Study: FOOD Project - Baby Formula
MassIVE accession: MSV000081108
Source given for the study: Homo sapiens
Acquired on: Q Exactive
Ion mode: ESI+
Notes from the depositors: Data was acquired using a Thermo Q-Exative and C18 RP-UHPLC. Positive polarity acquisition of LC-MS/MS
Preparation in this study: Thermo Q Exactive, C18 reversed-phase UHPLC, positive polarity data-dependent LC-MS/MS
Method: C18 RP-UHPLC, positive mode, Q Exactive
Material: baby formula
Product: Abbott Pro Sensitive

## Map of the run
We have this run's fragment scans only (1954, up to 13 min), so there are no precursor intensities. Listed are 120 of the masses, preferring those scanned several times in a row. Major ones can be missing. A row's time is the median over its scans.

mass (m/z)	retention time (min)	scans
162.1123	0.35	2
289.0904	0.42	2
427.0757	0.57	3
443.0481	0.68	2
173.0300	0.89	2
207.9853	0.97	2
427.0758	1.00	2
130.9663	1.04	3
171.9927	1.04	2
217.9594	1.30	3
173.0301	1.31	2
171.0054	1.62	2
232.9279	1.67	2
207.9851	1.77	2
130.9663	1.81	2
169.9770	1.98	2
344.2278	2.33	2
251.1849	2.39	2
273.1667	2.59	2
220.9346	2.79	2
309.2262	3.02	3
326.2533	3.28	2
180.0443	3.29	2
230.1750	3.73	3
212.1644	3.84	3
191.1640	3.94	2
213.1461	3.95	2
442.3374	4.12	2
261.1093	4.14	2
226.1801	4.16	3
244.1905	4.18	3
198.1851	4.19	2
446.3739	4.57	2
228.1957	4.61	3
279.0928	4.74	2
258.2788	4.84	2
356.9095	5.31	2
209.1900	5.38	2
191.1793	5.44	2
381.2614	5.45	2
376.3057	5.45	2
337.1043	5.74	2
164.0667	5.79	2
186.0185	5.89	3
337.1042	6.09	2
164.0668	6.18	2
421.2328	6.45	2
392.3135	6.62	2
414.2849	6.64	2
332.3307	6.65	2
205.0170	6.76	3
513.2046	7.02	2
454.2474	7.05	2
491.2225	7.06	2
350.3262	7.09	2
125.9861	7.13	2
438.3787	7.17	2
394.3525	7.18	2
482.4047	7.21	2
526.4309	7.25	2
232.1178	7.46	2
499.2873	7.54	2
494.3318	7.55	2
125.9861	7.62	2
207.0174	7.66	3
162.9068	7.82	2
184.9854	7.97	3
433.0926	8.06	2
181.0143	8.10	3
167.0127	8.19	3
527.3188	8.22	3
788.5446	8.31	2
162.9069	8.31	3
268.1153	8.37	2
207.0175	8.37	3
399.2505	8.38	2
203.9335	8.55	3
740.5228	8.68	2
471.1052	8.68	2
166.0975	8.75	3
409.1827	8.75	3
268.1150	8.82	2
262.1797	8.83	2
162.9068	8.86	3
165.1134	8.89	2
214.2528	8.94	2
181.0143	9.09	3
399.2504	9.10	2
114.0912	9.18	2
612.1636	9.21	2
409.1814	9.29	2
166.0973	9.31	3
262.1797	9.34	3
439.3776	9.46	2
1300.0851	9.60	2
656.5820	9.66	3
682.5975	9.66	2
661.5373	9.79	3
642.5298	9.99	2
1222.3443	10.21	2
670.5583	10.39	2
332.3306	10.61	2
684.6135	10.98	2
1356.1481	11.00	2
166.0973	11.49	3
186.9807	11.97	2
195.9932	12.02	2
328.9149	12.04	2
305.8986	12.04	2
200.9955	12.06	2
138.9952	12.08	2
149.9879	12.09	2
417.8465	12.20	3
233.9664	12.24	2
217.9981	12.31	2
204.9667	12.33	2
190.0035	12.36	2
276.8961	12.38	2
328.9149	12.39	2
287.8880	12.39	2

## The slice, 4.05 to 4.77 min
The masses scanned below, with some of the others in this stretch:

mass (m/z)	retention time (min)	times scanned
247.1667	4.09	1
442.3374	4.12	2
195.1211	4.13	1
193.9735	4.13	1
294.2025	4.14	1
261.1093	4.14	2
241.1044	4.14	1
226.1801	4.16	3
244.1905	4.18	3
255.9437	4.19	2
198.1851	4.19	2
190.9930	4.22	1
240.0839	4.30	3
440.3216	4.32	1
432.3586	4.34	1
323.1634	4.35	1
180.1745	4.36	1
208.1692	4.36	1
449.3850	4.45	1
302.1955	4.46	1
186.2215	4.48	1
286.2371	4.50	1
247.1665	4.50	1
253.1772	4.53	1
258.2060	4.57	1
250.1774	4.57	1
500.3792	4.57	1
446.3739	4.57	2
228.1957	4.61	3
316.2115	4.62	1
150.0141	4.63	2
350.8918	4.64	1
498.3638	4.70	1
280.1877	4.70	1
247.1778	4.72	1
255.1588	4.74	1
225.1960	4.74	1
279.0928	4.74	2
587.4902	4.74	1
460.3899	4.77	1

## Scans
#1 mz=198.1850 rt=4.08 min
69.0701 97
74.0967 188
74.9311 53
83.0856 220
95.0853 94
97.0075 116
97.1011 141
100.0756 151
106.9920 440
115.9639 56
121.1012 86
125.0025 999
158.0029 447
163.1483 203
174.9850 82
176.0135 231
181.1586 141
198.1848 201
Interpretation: Best ion formula, uncertain: C12H24NO+. Some main peaks are unassigned, so the spectrum may be mixed.

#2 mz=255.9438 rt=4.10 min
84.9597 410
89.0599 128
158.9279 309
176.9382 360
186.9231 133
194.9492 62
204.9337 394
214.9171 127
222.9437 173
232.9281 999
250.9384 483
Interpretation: Reads as inorganic or metal-containing ion.

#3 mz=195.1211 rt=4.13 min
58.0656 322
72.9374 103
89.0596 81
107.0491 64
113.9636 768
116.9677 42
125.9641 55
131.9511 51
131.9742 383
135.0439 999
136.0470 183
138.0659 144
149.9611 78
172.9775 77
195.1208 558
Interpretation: Best ion formula, uncertain: C11H16NO2+. The selected precursor is its M+1 isotope peak.

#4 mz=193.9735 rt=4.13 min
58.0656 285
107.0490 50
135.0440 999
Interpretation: Unknown.

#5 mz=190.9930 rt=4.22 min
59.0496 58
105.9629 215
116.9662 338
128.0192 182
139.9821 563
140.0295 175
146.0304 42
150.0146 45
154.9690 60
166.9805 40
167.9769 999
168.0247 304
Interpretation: Reads as inorganic or metal-containing ion.

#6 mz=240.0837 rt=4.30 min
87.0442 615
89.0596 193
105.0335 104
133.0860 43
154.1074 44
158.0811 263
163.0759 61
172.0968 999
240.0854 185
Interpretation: By mass alone: 172.0968 C8H14NO3+, 158.0811 C7H12NO3+, 89.0596 C4H9O2+, 87.0442 C4H7O2+. Often a marker: 89.0596 (polyethylene glycol unit); isomers are possible. Candidate ion formulas, none certain: C9H15NNaO5+ 0.16.

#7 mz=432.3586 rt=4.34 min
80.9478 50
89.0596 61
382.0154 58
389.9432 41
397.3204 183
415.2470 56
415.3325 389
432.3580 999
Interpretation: Best ion formula, uncertain: C26H46N3O2+.
Peak assignments:
- 432.3580 = C26H46N3O2+ (precursor)
- 415.3325 = C26H43N2O2+ loss of NH3
- 397.3204 = C26H41N2O+ loss of H2O + NH3

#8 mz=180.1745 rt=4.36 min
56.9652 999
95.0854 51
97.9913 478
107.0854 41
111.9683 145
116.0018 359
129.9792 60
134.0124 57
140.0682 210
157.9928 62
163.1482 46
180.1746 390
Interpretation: Composition C12H22N+; not identified further. Possibly formed in the source. Some main peaks are unassigned, so the spectrum may be mixed.

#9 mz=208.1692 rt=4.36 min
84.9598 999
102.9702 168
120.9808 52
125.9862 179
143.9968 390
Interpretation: Composition C13H22NO+; not identified further. Another ion of the same compound would help confirm this. Some main peaks are unassigned, so the spectrum may be mixed.

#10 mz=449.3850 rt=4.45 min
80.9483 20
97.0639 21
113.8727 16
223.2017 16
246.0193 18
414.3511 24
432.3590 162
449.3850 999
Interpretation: Mass differences fit NH3 to 432.3590. Candidate ion formulas, none certain: C26H49N4O2+ 0.88. If right, neutral C26H48N4O2, [M+H]+. Assuming C26H49N4O2+: fragment formulas: 432.3590 C26H46N3O2+, 97.0639 C6H9O+.

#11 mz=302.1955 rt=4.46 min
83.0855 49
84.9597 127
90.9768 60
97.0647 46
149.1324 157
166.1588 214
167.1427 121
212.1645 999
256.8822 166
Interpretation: Best ion formula, uncertain: C15H28NO5+.
Chance of each structure for C15H27NO5 [M+H]+:
- 0.12 12-(1-carboxyethylamino)-12-oxododecanoic acid, CC(NC(=O)CCCCCCCCCCC(=O)O)C(=O)O (in silico)
- 0.88 not listed
Peak assignments:
- 212.1645 = C12H22NO2+ loss of C3H6O3
- 167.1427 = C11H19O+
- 166.1588 = C11H20N+
- 149.1324 = C11H17+
- 97.0647 = C6H9O+
- 83.0855 = C6H11+

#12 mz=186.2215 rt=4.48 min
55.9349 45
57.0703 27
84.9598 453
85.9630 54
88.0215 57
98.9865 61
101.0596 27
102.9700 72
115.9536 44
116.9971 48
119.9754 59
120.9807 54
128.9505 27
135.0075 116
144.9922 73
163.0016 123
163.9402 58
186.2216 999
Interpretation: Best ion formula, uncertain: C12H28N+. The call may need more than this one scan.

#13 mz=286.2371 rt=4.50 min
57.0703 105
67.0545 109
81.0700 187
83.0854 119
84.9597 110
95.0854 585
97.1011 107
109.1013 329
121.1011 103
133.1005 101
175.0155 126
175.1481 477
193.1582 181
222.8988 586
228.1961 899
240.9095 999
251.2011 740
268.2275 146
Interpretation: Composition C16H32NO3+; not identified further.
Peak assignments:
- 268.2275 = C16H30NO2+ loss of H2O
- 251.2011 = C16H27O2+ loss of H2O + NH3
- 228.1961 = C13H26NO2+ loss of C3H6O
- 193.1582 = C13H21O+
- 175.1481 = C13H19+
- 133.1005 = C10H13+
- 121.1011 = C9H13+
- 109.1013 = C8H13+
- 97.1011 = C7H13+
- 95.0854 = C7H11+
- 83.0854 = C6H11+
- 81.0700 = C6H9+
- 67.0545 = C5H7+
- 57.0703 = C4H9+

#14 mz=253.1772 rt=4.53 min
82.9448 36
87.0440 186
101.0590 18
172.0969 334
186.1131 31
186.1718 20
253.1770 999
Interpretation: By mass alone: 87.0440 C4H7O2+.

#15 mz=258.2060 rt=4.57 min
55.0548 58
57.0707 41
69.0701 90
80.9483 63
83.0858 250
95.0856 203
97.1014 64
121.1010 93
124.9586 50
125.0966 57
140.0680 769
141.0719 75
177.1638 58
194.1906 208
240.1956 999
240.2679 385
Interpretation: C14H28NO3+; most likely C14H27NO3 as [M+H]+. No structure assigned.
Chance of each structure for C14H27NO3 [M+H]+:
- 0.16 14-amino-14-oxotetradecanoic acid, NC(=O)CCCCCCCCCCCCC(=O)O (in silico)
- 0.84 not listed
Peak assignments:
- 240.1956 = C14H26NO2+ loss of H2O
- 194.1906 = C13H24N+ loss of CH2O2 + H2O
- 177.1638 = C13H21+
- 125.0966 = C8H13O+
- 121.1010 = C9H13+
- 97.1014 = C7H13+
- 95.0856 = C7H11+
- 83.0858 = C6H11+
- 69.0701 = C5H9+
- 57.0707 = C4H9+
- 55.0548 = C4H7+

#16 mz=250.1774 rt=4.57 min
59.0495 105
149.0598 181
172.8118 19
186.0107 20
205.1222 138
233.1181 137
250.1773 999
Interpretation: Composition C13H25NNaO2+; not identified further. Another ion of the same compound would help confirm this.

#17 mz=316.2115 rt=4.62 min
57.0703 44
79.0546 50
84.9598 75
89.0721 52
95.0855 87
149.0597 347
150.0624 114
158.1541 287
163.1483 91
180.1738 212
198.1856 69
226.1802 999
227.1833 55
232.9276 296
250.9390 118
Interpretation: Best ion formula, uncertain: C16H30NO5+. The call may need more than this one scan.
Peak assignments:
- 226.1802 = C13H24NO2+ loss of C3H6O3
- 198.1856 = C12H24NO+
- 180.1738 = C12H22N+
- 163.1483 = C12H19+
- 158.1541 = C9H20NO+
- 149.0597 = C9H9O2+
- 95.0855 = C7H11+
- 79.0546 = C6H7+
- 57.0703 = C4H9+

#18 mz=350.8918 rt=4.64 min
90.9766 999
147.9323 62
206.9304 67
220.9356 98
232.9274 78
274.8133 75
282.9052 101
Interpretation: Reads as inorganic or metal-containing ion.

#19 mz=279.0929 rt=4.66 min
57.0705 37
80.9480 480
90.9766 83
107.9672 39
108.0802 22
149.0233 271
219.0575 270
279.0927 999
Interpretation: Composition C18H16OP+; not identified further. Some main peaks are unassigned, so the spectrum may be mixed.

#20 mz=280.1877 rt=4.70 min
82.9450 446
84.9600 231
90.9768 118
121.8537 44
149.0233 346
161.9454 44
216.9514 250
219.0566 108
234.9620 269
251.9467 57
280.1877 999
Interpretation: Reads as inorganic or metal-containing ion.

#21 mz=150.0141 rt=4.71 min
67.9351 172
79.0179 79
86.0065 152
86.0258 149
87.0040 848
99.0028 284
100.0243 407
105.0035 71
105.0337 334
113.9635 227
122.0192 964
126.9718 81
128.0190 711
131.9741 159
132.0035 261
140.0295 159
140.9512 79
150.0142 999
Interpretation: Mass differences fit H2O to 132.0035, CO to 122.0192. By mass alone: 79.0179 C5H3O+.

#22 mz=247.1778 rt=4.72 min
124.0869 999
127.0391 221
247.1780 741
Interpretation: No annotation.

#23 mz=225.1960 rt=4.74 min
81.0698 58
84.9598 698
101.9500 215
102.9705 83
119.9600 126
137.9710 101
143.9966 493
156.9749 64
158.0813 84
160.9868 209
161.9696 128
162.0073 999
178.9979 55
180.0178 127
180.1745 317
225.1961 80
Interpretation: Mass differences fit CH3NO to 180.1745. By mass alone: 81.0698 C6H9+.

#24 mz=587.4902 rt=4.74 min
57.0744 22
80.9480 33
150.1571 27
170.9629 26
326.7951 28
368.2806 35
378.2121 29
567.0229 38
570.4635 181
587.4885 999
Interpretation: Mass differences fit NH3 to 570.4635. Candidate ion formulas, none certain: C35H63N4O3+ 0.31.

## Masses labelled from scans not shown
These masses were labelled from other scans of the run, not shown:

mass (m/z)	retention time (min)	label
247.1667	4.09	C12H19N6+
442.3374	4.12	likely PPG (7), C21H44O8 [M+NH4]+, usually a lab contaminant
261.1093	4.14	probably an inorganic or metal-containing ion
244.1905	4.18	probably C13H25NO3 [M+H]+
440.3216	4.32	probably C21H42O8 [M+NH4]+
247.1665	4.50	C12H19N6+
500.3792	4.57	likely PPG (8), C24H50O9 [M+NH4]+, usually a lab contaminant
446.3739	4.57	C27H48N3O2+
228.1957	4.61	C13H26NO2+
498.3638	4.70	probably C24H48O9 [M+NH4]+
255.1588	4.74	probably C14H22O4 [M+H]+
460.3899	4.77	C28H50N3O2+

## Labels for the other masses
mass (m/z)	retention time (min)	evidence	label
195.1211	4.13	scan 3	perhaps an isotope peak of C11H16NO2+
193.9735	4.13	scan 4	unlabelled
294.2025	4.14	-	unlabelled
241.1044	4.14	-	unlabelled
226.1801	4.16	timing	probably [M+H-H2O]+ of the molecule that gives 244.1905 (C13H25NO3)
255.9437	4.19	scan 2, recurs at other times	probably an inorganic or metal-containing ion (perhaps background, or a peak's tail)
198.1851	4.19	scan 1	tentatively C12H24NO+ (the spectrum may be mixed)
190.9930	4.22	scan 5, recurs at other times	probably an inorganic or metal-containing ion (perhaps background, or a peak's tail)
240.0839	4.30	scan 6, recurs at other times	unlabelled (perhaps background, or a peak's tail)
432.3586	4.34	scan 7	tentatively C26H46N3O2+
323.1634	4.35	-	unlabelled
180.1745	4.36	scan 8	probably C12H22N+ (the spectrum may be mixed)
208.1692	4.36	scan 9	probably C13H22NO+ (the spectrum may be mixed)
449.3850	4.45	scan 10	unlabelled
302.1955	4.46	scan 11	tentatively C15H28NO5+
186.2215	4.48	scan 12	tentatively C12H28N+
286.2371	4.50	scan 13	C16H32NO3+
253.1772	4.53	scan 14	unlabelled
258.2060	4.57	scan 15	probably C14H27NO3 [M+H]+
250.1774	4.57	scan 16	probably C13H25NNaO2+
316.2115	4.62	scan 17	tentatively C16H30NO5+
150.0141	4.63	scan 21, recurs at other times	unlabelled (perhaps background, or a peak's tail)
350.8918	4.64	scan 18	probably an inorganic or metal-containing ion
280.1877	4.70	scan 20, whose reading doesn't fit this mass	unlabelled
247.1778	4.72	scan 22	unlabelled
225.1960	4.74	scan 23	unlabelled
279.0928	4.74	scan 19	probably C18H16OP+ (the spectrum may be mixed)
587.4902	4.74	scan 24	unlabelled

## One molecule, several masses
- At 4.18 min, 2 masses probably come from one molecule, C13H25NO3: 244.1905 [M+H]+ and 226.1801 [M+H-H2O]+.